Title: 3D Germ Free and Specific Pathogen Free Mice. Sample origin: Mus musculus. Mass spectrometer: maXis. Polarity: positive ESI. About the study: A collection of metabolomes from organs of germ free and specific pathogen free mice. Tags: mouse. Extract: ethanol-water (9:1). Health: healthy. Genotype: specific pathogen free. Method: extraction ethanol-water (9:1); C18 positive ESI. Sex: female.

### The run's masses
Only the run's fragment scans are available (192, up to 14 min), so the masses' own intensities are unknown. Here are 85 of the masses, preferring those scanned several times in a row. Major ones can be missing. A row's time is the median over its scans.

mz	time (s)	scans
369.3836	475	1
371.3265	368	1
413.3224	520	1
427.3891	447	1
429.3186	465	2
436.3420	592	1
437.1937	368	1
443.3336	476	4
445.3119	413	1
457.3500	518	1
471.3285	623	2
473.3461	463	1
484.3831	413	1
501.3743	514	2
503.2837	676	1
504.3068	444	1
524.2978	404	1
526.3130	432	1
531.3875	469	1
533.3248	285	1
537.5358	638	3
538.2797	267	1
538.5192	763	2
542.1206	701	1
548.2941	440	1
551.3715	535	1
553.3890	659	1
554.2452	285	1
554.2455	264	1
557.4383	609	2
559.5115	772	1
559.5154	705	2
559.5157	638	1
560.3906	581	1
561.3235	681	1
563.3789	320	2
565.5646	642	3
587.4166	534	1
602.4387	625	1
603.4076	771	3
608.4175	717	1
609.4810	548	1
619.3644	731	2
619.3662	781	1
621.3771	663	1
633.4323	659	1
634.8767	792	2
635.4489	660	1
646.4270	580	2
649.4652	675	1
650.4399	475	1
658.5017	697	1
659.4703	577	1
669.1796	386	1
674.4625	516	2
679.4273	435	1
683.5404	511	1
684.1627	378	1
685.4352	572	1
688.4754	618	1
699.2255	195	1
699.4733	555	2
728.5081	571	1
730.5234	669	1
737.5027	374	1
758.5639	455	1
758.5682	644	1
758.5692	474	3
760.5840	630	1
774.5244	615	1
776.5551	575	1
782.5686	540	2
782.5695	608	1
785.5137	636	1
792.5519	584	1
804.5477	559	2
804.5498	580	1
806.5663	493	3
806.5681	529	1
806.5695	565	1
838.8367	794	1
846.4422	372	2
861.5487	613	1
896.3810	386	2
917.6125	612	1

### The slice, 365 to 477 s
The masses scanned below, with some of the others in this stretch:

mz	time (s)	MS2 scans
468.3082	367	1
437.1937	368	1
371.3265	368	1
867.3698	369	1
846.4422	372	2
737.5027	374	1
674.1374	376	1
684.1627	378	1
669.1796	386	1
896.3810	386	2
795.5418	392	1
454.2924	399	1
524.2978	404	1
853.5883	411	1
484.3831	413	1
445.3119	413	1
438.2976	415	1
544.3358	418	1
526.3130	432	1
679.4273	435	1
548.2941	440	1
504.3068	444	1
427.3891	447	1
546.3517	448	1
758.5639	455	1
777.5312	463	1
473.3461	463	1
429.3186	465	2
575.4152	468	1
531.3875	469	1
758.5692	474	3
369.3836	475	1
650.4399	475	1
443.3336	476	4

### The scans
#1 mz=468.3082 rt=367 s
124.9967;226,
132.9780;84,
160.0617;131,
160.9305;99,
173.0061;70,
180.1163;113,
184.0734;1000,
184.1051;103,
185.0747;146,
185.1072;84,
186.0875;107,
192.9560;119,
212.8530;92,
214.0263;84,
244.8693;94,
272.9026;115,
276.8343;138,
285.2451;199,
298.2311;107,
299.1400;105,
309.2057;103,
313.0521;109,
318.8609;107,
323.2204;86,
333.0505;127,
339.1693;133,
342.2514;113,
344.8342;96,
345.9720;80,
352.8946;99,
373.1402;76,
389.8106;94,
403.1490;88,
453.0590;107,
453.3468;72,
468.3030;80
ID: Ion formula probably C22H47NO7P+.

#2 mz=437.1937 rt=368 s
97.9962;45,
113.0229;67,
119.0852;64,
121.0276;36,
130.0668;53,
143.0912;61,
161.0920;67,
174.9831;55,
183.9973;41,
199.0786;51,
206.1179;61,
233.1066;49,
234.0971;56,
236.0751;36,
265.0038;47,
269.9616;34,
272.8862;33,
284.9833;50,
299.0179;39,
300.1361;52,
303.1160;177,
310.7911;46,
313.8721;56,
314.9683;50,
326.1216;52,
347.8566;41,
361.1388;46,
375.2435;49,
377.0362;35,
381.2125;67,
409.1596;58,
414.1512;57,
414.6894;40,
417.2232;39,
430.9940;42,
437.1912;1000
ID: Ion formula probably C24H30NaO6+. A better scan would help confirm this.

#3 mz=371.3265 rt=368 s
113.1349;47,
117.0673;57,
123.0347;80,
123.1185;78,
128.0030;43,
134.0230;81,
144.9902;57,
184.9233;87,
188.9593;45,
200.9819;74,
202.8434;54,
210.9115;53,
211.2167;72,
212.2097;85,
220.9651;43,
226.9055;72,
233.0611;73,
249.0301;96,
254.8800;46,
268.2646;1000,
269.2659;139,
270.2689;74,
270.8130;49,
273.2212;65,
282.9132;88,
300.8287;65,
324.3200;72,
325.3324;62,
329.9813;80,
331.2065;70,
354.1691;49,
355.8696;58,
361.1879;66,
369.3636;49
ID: Ion formula probably C21H43N2O3+.
Assigned peaks: 268.2646 C17H34NO+; 211.2167 C13H27N2+

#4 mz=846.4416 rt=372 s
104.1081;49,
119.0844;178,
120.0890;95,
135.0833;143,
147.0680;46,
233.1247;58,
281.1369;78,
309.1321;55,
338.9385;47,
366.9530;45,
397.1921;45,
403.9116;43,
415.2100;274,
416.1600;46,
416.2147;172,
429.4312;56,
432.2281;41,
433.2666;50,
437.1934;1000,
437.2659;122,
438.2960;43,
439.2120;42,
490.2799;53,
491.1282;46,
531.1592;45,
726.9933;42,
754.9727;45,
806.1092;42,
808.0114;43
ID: Ion formula probably C48H64NO12+. This ion alone may not settle the call.
Assigned peaks: 490.2799 C27H40NO7+; 439.2120 C26H31O6+; 437.2659 C28H37O4+; 437.1934 C26H29O6+; 416.2147 C16H34NO11+; 415.2100 C24H31O6+; 309.1321 C16H21O6+; 281.1369 C15H21O5+

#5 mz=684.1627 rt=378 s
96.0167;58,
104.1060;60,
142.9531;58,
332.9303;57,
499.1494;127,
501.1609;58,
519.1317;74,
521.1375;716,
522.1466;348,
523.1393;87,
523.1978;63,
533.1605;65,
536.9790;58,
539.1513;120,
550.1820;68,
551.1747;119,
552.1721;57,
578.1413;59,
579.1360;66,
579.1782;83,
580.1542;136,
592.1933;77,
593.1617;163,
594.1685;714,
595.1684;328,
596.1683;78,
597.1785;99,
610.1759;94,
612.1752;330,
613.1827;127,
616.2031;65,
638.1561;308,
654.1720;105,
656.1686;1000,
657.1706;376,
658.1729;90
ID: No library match. Formula: undetermined. Losses from the precursor: CO to 656.1686, CH2O2 to 638.1561. Low-mass fragments fit 104.1060 C5H14NO+.

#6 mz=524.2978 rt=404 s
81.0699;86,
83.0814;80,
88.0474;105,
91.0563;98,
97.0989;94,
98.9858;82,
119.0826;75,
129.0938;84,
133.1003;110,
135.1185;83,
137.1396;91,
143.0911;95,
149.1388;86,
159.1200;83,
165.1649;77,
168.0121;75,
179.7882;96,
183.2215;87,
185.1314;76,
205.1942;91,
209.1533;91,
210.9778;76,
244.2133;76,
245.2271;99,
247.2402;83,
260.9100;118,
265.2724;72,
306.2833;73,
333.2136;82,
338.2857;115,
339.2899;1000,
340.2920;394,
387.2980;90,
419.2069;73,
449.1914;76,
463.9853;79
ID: Ion formula probably C24H47NO9P+. Class: Glycerophospholipids.
Assigned peaks: 339.2899 C21H39O3+; 245.2271 C18H29+; 209.1533 C13H21O2+; 205.1942 C15H25+; 185.1314 C14H17+; 133.1003 C10H13+; 81.0699 C6H9+

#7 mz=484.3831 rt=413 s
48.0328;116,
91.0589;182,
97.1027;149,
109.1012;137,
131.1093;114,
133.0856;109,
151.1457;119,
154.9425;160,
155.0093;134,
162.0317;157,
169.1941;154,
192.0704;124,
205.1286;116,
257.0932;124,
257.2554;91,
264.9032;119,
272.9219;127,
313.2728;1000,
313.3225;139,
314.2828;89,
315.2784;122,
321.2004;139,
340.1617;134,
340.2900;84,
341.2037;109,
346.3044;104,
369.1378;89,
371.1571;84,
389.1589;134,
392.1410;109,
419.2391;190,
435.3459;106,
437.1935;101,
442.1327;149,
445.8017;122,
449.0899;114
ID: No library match. Formula: undetermined. Low-mass fragments fit 169.1941 C12H25+, 109.1012 C8H13+.

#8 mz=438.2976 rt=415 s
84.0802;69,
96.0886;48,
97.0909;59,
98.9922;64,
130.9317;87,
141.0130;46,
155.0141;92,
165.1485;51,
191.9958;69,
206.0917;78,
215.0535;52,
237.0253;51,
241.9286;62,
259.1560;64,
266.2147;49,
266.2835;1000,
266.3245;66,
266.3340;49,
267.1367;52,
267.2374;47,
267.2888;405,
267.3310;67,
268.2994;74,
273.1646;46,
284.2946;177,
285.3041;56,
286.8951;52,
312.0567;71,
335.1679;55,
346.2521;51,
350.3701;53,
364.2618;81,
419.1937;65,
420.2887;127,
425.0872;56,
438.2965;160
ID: A weak lead: LPE O-16:1, C21H44NO6P, [M+H]+.
Assigned peaks: 438.2965 precursor; 420.2887 C21H43NO5P+ (H2O lost); 364.2618 C18H39NO4P+ (C3H6O2 lost); 346.2521 C18H37NO3P+ (C3H8O3 lost); 284.2946 C18H38NO+; 268.2994 C18H38N+; 267.1367 C11H24O5P+; 266.2835 C18H36N+; 84.0802 C5H10N+

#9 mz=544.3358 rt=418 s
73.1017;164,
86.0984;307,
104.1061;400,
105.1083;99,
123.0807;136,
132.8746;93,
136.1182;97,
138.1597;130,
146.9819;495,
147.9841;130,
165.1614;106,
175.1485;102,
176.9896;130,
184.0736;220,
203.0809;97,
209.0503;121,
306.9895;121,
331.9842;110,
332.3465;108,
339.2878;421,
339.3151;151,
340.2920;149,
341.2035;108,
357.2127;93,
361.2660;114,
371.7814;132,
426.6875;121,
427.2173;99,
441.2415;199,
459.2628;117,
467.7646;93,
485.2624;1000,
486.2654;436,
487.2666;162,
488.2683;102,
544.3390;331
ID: C26H52NNaO7P+; most likely C26H52NO7P as [M+Na]+. No structure assigned. Class: Glycerophospholipids.
Assigned peaks: 544.3390 precursor; 485.2624 C23H43NaO7P+ (C3H9N lost); 203.0809 C7H17NaO3P+; 175.1485 C13H19+; 146.9819 C2H5NaO4P+; 123.0807 C8H11O+; 104.1061 C5H14NO+; 73.1017 C5H13+

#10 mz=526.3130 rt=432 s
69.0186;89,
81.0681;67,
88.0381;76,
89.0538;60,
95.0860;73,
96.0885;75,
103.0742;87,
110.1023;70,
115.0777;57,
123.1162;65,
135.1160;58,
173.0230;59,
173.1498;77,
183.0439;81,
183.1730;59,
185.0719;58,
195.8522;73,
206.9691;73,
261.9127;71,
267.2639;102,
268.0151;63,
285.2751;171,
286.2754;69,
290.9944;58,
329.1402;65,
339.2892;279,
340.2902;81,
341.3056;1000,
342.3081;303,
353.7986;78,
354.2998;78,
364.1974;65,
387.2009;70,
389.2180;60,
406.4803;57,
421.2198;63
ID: Ion formula probably C24H49NO9P+. Class: Glycerophospholipids.
Assigned peaks: 354.2998 C21H40NO3+; 341.3056 C21H41O3+; 339.2892 C21H39O3+; 286.2754 C17H36NO2+; 206.9691 C5H4O7P+; 183.0439 C12H7O2+; 135.1160 C10H15+; 123.1162 C9H15+; 95.0860 C7H11+

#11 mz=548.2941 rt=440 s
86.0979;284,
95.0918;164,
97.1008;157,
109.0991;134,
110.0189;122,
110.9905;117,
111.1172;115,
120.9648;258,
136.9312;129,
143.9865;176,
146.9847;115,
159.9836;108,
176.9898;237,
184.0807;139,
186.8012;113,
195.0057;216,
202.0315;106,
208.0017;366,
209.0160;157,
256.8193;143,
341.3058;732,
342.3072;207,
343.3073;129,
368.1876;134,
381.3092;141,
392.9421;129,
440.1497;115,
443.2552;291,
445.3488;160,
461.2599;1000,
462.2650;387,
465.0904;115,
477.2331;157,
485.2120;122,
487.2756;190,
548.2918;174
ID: Ion formula C24H48NNaO9P+; adduct and structure open.

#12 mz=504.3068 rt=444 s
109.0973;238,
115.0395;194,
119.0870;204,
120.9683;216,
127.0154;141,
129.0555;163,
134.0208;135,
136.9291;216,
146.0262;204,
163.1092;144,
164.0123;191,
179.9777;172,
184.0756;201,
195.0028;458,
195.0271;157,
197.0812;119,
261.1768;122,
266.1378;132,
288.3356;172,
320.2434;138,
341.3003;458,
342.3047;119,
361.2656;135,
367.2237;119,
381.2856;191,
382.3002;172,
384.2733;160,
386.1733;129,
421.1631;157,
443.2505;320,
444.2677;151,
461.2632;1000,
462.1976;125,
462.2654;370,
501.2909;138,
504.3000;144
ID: A weak lead: LPE 18:0, C23H48NO7P, [M+Na]+.

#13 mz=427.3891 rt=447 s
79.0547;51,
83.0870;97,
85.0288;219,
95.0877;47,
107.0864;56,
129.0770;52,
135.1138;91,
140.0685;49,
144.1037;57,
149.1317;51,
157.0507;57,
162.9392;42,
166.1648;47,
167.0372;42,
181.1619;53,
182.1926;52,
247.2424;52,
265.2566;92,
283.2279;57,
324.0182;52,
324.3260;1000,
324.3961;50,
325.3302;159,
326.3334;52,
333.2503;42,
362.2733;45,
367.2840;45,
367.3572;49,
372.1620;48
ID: C25H51N2O3+; most likely C25H50N2O3 as [M+H]+. No structure assigned. Class: Carboxylic acids and derivatives.
Assigned peaks: 367.3572 C24H47O2+ (CH4N2O lost); 324.3260 C21H42NO+; 283.2279 C17H31O3+; 149.1317 C11H17+; 107.0864 C8H11+; 85.0288 C4H5O2+; 79.0547 C6H7+
Ranked candidates for C25H50N2O3 [M+H]+: 0.38 carboxymethyl-dimethyl-[3-(octadecanoylamino)propyl]azanium, CCCCCCCCCCCCCCCCCC(=O)NCCC[N+](C)(C)CC(=O)[O-]; 0.08 CC(C)CCCCCCCCCCCCCCC(=O)NCCC[N+](C)(C)CC(=O)[O-]; 0.54 other

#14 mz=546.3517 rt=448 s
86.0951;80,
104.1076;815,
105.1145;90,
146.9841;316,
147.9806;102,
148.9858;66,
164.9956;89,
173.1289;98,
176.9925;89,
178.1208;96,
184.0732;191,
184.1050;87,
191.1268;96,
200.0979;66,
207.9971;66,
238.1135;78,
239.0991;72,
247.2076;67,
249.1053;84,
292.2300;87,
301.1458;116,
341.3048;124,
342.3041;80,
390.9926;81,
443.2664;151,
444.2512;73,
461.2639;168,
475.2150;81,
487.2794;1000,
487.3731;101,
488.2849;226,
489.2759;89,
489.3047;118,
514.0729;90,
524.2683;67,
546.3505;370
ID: A weak lead: LPC 18:0, C26H54NO7P, [M+Na]+.
Assigned peaks: 546.3505 precursor; 487.2794 C23H45NaO7P+ (C3H9N lost); 461.2639 C21H43NaO7P+ (C5H11N lost); 444.2512 C20H40NNaO6P+; 341.3048 C21H41O3+; 207.9971 C3H8NNaO6P+; 191.1268 C9H19O4+; 178.1208 C9H17NNaO+; 176.9925 C3H7NaO5P+; 146.9841 C4H4O4P+; 104.1076 C5H14NO+

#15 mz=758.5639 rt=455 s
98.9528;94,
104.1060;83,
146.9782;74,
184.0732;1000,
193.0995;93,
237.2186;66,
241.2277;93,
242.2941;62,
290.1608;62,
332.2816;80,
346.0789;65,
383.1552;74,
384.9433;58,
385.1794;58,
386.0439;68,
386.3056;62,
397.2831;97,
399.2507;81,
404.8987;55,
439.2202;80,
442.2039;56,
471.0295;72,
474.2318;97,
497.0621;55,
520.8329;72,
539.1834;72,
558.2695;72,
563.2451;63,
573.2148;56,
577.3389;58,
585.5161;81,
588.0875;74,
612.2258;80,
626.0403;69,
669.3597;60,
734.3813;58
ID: C42H81NO8P+; most likely C42H80NO8P as [M+H]+. No structure assigned. Class: Glycerophospholipids. A better scan would help confirm this.
Assigned peaks: 386.3056 C25H40NO2+; 332.2816 C18H38NO4+; 193.0995 C8H18O3P+; 184.0732 C5H15NO4P+; 104.1060 C5H14NO+

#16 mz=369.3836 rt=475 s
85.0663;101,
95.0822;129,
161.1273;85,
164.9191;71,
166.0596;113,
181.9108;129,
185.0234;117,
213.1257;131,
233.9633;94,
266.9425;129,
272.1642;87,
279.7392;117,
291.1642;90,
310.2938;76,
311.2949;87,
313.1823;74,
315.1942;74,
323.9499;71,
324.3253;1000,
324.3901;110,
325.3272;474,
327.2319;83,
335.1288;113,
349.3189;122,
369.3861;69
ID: C23H49N2O+; most likely C23H48N2O as [M+H]+. No structure assigned. Some main peaks are unassigned, so the spectrum may be mixed.

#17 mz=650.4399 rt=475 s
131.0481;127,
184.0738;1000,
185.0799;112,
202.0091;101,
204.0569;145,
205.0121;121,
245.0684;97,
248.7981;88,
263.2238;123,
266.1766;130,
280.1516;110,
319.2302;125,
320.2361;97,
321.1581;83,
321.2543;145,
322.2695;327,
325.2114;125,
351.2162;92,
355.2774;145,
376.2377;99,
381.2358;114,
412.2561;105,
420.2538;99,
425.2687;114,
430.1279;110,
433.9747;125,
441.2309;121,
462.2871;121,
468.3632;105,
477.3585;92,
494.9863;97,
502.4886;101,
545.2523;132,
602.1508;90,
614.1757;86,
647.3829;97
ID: A weak lead: PC 25:1;O, C33H64NO9P, [M+H]+.
Assigned peaks: 425.2687 C20H42O7P+; 351.2162 C20H31O5+; 321.2543 C17H38O3P+; 319.2302 C23H29N+•; 266.1766 C15H24NO3+; 263.2238 C17H29NO+•; 184.0738 C5H15NO4P+

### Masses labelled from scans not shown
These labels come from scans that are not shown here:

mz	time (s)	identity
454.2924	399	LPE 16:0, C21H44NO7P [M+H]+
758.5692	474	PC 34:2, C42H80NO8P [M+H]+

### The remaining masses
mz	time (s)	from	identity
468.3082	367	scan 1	tentatively C22H47NO7P+
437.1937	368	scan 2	tentatively C24H30NaO6+
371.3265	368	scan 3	tentatively C21H43N2O3+
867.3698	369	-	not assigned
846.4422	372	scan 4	tentatively C48H64NO12+
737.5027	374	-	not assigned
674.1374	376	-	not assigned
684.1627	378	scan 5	not assigned
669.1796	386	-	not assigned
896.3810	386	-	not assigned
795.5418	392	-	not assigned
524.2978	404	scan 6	tentatively C24H47NO9P+
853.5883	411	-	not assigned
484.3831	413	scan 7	not assigned
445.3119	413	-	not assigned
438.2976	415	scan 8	tentatively LPE O-16:1, C21H44NO6P [M+H]+
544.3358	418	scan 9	probably C26H52NO7P [M+Na]+
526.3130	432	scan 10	tentatively C24H49NO9P+
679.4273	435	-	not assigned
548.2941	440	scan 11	probably C24H48NNaO9P+
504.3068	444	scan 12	tentatively LPE 18:0, C23H48NO7P [M+Na]+
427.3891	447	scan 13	probably C25H50N2O3 [M+H]+
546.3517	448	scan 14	tentatively LPC 18:0, C26H54NO7P [M+Na]+
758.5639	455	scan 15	probably C42H80NO8P [M+H]+
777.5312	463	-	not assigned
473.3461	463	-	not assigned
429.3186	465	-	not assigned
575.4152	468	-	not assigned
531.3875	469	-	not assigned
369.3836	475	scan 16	probably C23H48N2O [M+H]+ (the spectrum may be mixed)
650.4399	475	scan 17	tentatively PC 25:1;O, C33H64NO9P [M+H]+
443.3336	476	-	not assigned